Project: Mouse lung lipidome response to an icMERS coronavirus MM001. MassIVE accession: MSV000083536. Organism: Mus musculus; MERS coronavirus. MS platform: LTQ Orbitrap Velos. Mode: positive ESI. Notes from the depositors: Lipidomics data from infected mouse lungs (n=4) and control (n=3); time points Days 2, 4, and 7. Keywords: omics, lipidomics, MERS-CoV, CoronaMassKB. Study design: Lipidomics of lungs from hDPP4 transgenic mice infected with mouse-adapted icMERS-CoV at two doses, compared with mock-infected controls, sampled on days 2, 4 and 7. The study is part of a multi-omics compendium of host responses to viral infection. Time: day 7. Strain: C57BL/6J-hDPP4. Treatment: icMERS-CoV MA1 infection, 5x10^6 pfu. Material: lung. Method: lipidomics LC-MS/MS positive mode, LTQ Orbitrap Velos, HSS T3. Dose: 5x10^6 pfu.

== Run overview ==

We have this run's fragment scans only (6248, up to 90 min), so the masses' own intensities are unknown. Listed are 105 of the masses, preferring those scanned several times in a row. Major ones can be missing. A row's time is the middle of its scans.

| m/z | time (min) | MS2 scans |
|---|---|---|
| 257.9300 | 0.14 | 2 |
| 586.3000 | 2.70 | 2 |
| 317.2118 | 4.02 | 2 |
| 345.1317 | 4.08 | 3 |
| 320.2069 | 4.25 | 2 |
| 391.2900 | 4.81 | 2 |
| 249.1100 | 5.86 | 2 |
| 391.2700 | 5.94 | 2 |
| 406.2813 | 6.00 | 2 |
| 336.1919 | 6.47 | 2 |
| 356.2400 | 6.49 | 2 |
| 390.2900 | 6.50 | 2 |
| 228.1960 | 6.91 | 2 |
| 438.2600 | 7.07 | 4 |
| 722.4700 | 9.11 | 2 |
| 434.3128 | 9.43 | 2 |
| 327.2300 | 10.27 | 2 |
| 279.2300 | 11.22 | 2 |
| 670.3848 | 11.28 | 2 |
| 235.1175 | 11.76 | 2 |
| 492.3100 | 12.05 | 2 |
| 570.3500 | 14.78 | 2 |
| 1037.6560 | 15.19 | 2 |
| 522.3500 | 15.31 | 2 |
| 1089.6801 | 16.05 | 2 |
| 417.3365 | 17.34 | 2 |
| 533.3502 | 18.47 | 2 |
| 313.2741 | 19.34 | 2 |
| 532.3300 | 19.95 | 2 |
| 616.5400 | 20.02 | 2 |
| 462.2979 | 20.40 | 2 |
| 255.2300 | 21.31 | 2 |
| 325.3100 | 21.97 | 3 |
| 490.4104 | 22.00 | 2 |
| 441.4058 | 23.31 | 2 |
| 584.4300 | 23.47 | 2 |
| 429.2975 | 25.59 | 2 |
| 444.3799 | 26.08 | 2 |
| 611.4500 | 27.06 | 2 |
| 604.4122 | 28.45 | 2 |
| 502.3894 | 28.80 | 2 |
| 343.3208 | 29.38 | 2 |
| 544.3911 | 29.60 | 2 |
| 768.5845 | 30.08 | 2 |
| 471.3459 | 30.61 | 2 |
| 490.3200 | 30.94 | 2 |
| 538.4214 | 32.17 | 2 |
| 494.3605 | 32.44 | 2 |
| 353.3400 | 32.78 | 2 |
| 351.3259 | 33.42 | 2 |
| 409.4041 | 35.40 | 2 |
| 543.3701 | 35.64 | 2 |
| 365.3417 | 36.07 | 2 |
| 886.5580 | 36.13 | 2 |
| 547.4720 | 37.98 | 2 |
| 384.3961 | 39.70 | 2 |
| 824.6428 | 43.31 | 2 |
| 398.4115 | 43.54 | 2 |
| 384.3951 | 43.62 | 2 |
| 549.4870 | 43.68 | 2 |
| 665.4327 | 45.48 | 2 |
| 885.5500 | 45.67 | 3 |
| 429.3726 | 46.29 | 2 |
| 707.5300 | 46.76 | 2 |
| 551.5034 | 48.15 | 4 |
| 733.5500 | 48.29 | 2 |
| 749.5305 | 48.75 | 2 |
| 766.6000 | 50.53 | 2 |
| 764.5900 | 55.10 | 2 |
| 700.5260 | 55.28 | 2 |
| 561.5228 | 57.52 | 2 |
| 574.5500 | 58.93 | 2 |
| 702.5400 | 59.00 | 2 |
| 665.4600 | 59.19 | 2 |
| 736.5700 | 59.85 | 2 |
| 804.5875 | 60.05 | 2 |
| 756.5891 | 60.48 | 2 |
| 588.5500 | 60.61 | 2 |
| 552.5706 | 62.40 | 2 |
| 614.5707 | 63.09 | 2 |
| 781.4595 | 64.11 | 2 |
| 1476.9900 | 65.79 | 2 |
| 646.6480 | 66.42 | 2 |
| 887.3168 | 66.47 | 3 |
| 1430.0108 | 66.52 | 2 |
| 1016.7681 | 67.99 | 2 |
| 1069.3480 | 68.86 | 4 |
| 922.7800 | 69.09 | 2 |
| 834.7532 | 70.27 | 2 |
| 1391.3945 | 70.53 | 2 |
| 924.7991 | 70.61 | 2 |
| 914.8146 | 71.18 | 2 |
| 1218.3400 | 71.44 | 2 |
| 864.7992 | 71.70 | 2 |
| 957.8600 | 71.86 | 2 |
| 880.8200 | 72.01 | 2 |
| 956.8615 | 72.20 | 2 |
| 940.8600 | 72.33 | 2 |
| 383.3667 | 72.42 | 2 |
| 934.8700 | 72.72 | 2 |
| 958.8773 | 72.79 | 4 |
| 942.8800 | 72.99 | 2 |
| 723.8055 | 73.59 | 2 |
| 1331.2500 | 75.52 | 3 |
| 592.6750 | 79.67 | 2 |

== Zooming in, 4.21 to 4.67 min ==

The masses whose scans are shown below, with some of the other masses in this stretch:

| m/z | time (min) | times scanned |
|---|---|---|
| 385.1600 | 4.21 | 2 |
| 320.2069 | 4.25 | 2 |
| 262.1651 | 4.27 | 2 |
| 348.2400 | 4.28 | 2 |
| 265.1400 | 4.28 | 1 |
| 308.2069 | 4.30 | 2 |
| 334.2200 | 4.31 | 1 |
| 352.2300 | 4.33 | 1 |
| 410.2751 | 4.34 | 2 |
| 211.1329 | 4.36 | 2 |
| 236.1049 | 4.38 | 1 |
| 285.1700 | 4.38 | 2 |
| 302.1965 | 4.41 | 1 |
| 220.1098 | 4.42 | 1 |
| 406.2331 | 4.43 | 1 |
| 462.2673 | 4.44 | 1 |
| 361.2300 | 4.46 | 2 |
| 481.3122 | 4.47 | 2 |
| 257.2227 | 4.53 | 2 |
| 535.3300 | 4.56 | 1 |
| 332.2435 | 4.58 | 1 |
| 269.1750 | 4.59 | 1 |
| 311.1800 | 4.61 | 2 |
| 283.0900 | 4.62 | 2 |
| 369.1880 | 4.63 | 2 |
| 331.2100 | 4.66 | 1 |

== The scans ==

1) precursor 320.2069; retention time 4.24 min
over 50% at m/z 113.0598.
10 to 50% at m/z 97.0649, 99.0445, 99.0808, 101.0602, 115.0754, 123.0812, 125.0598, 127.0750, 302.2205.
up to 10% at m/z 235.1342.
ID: Ion C15H30NO6+, likely [M+NH4]+ of C15H26O6; structure open. Confidence 0.74.
Chance of each structure for C15H26O6 [M+NH4]+: CC1(C)OCC(C2OC(C)(C)OC2C2COC(C)(C)O2)O1 (0.10); other (0.90)
Assigned peaks: 97.0649 C6H9O+; 99.0445 C5H7O2+; 99.0808 C6H11O+; 101.0602 C5H9O2+; 113.0598 C6H9O2+; 115.0754 C6H11O2+; 123.0812 C8H11O+; 125.0598 C7H9O2+; 127.0750 C7H11O2+; 235.1342 C14H19O3+

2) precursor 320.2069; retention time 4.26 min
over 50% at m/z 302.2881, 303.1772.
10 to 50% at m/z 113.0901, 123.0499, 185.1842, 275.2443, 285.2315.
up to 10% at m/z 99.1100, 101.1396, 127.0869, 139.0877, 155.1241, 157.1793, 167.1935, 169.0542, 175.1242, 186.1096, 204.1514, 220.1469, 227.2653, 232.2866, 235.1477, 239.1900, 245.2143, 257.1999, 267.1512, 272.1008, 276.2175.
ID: Best ion formula, uncertain: C15H30NO6+. This scan alone may not settle the call. Much of the strong signal is not assigned to this ion.

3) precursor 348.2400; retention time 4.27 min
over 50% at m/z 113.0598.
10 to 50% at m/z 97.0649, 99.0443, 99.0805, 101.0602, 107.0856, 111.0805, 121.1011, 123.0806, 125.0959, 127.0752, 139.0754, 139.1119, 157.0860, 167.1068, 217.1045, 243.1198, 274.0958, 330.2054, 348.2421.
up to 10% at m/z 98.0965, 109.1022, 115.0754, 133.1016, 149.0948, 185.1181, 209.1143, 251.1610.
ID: Best ion formula, uncertain: C17H34NO6+. Confidence 0.78.
Assigned peaks: 97.0649 C6H9O+; 98.0965 C6H12N+; 99.0443 C5H7O2+; 99.0805 C6H11O+; 101.0602 C5H9O2+; 107.0856 C8H11+; 109.1022 C8H13+; 111.0805 C7H11O+; 113.0598 C6H9O2+; 115.0754 C6H11O2+; 121.1011 C9H13+; 123.0806 C8H11O+; 125.0959 C8H13O+; 127.0752 C7H11O2+; 133.1016 C10H13+; 139.0754 C8H11O2+; 139.1119 C9H15O+; 157.0860 C8H13O3+; 167.1068 C10H15O2+; 185.1181 C10H17O3+; 348.2421 C17H34NO6+ (precursor)

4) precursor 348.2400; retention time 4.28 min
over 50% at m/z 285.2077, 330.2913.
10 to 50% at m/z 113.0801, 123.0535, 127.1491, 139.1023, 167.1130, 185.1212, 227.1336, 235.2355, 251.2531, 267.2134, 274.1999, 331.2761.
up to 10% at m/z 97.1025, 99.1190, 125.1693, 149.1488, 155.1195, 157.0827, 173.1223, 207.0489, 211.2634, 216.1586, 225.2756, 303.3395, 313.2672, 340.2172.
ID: Best ion formula, uncertain: C17H34NO6+. This scan alone may not settle the call.

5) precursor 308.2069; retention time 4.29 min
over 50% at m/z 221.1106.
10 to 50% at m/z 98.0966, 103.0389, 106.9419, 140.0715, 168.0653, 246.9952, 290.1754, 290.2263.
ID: Fragments with one fitting formula: 103.0389 C4H7O3+, 98.0966 C6H12N+.

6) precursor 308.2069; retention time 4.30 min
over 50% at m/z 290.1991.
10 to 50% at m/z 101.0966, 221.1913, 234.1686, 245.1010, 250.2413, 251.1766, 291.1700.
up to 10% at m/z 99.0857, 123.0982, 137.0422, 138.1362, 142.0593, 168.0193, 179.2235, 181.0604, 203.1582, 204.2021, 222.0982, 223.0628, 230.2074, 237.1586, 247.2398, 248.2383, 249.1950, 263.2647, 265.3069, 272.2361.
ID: Unassigned.

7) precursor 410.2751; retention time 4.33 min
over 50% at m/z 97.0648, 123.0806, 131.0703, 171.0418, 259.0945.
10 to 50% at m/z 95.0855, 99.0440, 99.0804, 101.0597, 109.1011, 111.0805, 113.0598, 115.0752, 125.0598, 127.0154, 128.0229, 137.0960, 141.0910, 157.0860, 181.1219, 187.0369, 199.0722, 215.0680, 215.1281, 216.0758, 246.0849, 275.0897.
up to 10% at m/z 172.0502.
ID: Fragments with one fitting formula: 109.1011 C8H13+, 95.0855 C7H11+.

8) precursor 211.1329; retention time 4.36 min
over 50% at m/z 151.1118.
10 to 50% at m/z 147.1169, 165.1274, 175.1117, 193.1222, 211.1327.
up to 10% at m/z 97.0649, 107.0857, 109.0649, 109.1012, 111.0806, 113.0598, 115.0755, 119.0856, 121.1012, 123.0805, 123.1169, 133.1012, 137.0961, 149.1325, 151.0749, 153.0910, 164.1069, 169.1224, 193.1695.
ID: Ion C12H19O3+, likely [M+H]+ of C12H18O3; structure open. Confidence 0.85.
Assigned peaks: 107.0857 C8H11+; 109.0649 C7H9O+; 109.1012 C8H13+; 115.0755 C6H11O2+ (C6H8O lost); 119.0856 C9H11+ (C3H8O3 lost); 123.0805 C8H11O+ (C4H8O2 lost); 123.1169 C9H15+ (C3H4O3 lost); 133.1012 C10H13+ (C2H6O3 lost); 137.0961 C9H13O+ (C3H6O2 lost); 147.1169 C11H15+ (CH2O2 + H2O lost); 151.1118 C10H15O+ (C2H4O2 lost); 153.0910 C9H13O2+ (C3H6O lost); 165.1274 C11H17O+ (CH2O2 lost); 175.1117 C12H15O+ (2 H2O lost); 193.1222 C12H17O2+ (H2O lost); 211.1327 C12H19O3+ (precursor)

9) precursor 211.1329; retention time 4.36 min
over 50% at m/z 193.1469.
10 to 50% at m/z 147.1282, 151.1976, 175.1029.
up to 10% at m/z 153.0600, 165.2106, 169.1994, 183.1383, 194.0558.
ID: The ion is C12H19O3+. This scan alone may not settle the call. Much of the strong signal is not assigned to this ion.

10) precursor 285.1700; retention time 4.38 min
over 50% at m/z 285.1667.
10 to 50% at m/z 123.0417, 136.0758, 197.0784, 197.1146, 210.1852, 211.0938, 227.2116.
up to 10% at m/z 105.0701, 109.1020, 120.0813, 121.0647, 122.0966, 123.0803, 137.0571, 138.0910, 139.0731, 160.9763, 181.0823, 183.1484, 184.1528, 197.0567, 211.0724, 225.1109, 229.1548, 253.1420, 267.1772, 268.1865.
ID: Fragments with one fitting formula: 122.0966 C8H12N+, 120.0813 C8H10N+, 105.0701 C8H9+.

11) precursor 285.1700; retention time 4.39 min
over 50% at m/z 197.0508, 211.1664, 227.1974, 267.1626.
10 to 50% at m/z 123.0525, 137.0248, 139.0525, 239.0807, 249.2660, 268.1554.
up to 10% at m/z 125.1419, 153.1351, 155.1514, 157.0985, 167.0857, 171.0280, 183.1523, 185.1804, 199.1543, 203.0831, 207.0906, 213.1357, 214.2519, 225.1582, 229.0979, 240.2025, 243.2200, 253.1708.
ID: Best ion formula, uncertain: C15H25O5+. This scan alone may not settle the call. Much of the strong signal is not assigned to this ion.

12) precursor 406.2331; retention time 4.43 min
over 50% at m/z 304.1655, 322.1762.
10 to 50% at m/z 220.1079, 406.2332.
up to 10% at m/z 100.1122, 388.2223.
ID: Ranked ion formulas (unconfirmed): C21H32N3O5+ 0.59. Top candidate: [M+H]+ of C21H31N3O5. If C21H32N3O5+: fragments: 322.1762 C16H24N3O4+, 304.1655 C16H22N3O3+, 220.1079 C11H14N3O2+, 100.1122 C6H14N+.

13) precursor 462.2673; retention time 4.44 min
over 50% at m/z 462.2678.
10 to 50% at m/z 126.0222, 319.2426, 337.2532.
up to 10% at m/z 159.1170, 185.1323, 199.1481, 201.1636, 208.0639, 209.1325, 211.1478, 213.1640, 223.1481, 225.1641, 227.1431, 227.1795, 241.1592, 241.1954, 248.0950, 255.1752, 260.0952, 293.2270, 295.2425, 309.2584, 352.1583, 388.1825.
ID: Best ion formula, uncertain: C26H40NO4S+. Confidence 0.64.
Assigned peaks: 126.0222 C2H8NO3S+; 159.1170 C12H15+; 199.1481 C15H19+; 208.0639 C7H14NO4S+; 209.1325 C16H17+; 213.1640 C16H21+; 227.1431 C16H19O+; 227.1795 C17H23+; 241.1954 C18H25+; 295.2425 C22H31+; 309.2584 C23H33+; 319.2426 C24H31+; 337.2532 C24H33O+; 462.2678 C26H40NO4S+ (precursor)

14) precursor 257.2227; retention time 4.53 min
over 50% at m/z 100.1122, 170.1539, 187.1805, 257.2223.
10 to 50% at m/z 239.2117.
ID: Ion C14H29N2O2+, likely [M+H]+ of C14H28N2O2; structure open. Confidence 0.99.
Assigned peaks: 100.1122 C6H14N+; 170.1539 C10H20NO+ (C4H9NO lost); 187.1805 C10H23N2O+ (C4H6O lost); 239.2117 C14H27N2O+ (H2O lost); 257.2223 C14H29N2O2+ (precursor)

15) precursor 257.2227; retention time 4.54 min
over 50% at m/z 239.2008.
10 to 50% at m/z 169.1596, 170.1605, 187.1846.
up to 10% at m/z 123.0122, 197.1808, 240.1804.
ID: The ion is C14H29N2O2+. This scan alone may not settle the call. Much of the strong signal is not assigned to this ion.

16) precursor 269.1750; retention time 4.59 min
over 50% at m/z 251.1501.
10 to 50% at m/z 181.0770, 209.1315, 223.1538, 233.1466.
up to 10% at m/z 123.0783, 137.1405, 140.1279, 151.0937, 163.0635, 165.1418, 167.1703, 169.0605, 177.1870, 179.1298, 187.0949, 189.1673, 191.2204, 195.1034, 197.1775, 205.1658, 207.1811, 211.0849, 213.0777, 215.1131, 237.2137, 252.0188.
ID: The ion is C15H25O4+. This scan alone may not settle the call. Much of the strong signal is not assigned to this ion.

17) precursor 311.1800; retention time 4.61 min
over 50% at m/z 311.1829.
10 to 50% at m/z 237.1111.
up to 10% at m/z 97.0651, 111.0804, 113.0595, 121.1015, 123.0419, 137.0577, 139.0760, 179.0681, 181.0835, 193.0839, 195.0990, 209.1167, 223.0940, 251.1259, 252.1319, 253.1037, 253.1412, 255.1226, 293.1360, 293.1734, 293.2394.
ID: Ion C15H28NaO5+, likely [M+Na]+ of C15H28O5; structure open. Confidence 0.79.
Assigned peaks: 97.0651 C6H9O+; 111.0804 C7H11O+; 121.1015 C9H13+; 123.0419 C5H8NaO2+; 137.0577 C6H10NaO2+; 179.0681 C8H12NaO3+; 181.0835 C8H14NaO3+; 193.0839 C9H14NaO3+; 195.0990 C9H16NaO3+; 209.1167 C12H17O3+; 223.0940 C10H16NaO4+ (C5H12O lost); 237.1111 C11H18NaO4+ (C4H10O lost); 251.1259 C12H20NaO4+ (C3H8O lost); 253.1037 C11H18NaO5+ (C4H10 lost); 253.1412 C12H22NaO4+ (C3H6O lost); 293.1734 C15H26NaO4+ (H2O lost); 311.1829 C15H28NaO5+ (precursor)

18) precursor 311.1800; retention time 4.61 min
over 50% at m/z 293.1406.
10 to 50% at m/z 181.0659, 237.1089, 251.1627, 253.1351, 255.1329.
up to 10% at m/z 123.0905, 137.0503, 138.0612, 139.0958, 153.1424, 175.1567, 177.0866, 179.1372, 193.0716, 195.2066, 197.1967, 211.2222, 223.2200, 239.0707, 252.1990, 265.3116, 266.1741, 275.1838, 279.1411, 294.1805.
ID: Best ion formula, uncertain: C15H28NaO5+. This scan alone may not settle the call. Much of the strong signal is not assigned to this ion.

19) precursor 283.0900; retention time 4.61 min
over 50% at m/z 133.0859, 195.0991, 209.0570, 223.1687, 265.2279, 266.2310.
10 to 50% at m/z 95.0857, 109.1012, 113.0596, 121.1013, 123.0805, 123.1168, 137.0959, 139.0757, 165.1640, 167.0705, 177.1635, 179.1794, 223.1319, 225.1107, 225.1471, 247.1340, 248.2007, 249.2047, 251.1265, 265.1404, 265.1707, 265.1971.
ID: Not annotated.

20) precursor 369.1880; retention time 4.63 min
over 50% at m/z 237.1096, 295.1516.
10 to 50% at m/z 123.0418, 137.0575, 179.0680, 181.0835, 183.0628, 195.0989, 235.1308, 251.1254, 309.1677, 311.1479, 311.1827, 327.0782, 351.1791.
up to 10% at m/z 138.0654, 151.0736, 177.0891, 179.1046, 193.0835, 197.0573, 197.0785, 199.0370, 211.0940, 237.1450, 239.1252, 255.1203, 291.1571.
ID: Ion C17H30NaO7+, likely [M+Na]+ of C17H30O7; structure open. Confidence 0.82.
Assigned peaks: 123.0418 C5H8NaO2+; 137.0575 C6H10NaO2+; 151.0736 C7H12NaO2+; 177.0891 C9H14NaO2+; 179.0680 C8H12NaO3+; 179.1046 C9H16NaO2+; 181.0835 C8H14NaO3+; 183.0628 C7H12NaO4+; 193.0835 C9H14NaO3+; 195.0989 C9H16NaO3+; 197.0785 C8H14NaO4+; 211.0940 C9H16NaO4+; 235.1308 C12H20NaO3+; 237.1096 C11H18NaO4+; 237.1450 C12H22NaO3+; 239.1252 C11H20NaO4+; 251.1254 C12H20NaO4+; 255.1203 C11H20NaO5+; 295.1516 C14H24NaO5+ (C3H6O2 lost); 309.1677 C15H26NaO5+ (C2H4O2 lost); 311.1827 C15H28NaO5+ (C2H2O2 lost); 351.1791 C17H28NaO6+ (H2O lost)

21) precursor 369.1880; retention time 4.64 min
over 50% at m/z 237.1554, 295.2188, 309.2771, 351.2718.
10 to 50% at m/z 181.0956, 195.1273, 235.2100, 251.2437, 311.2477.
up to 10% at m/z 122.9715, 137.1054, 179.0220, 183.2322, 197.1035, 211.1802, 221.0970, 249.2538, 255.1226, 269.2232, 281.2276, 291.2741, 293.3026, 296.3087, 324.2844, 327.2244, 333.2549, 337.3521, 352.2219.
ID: Best ion formula, uncertain: C17H30NaO7+. This scan alone may not settle the call. Much of the strong signal is not assigned to this ion.

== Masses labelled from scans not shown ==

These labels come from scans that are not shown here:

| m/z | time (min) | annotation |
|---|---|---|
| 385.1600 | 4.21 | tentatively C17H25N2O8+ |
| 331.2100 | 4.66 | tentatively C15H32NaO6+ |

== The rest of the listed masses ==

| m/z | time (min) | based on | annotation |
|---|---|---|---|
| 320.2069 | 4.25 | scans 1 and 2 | probably C15H26O6 [M+NH4]+ |
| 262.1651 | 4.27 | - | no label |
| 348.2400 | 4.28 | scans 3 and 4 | tentatively C17H34NO6+ |
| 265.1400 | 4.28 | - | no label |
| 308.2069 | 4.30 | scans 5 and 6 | no label |
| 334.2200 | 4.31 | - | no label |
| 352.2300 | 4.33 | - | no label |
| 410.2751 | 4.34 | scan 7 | no label |
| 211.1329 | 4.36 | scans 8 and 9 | probably C12H18O3 [M+H]+ |
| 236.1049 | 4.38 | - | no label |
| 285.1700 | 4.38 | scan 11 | tentatively C15H25O5+ (the spectrum may be mixed) |
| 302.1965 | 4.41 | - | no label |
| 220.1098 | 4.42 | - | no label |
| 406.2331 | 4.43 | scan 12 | no label |
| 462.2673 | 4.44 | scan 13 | tentatively C26H40NO4S+ |
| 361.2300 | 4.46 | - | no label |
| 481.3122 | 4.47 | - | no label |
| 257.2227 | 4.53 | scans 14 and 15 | probably C14H28N2O2 [M+H]+ |
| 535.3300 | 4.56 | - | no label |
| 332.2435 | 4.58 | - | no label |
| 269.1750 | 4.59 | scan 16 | probably C15H25O4+ (the spectrum may be mixed) |
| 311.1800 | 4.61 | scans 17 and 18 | probably C15H28O5 [M+Na]+ |
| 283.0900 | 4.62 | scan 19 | no label |
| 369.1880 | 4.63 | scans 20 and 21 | probably C17H30O7 [M+Na]+ |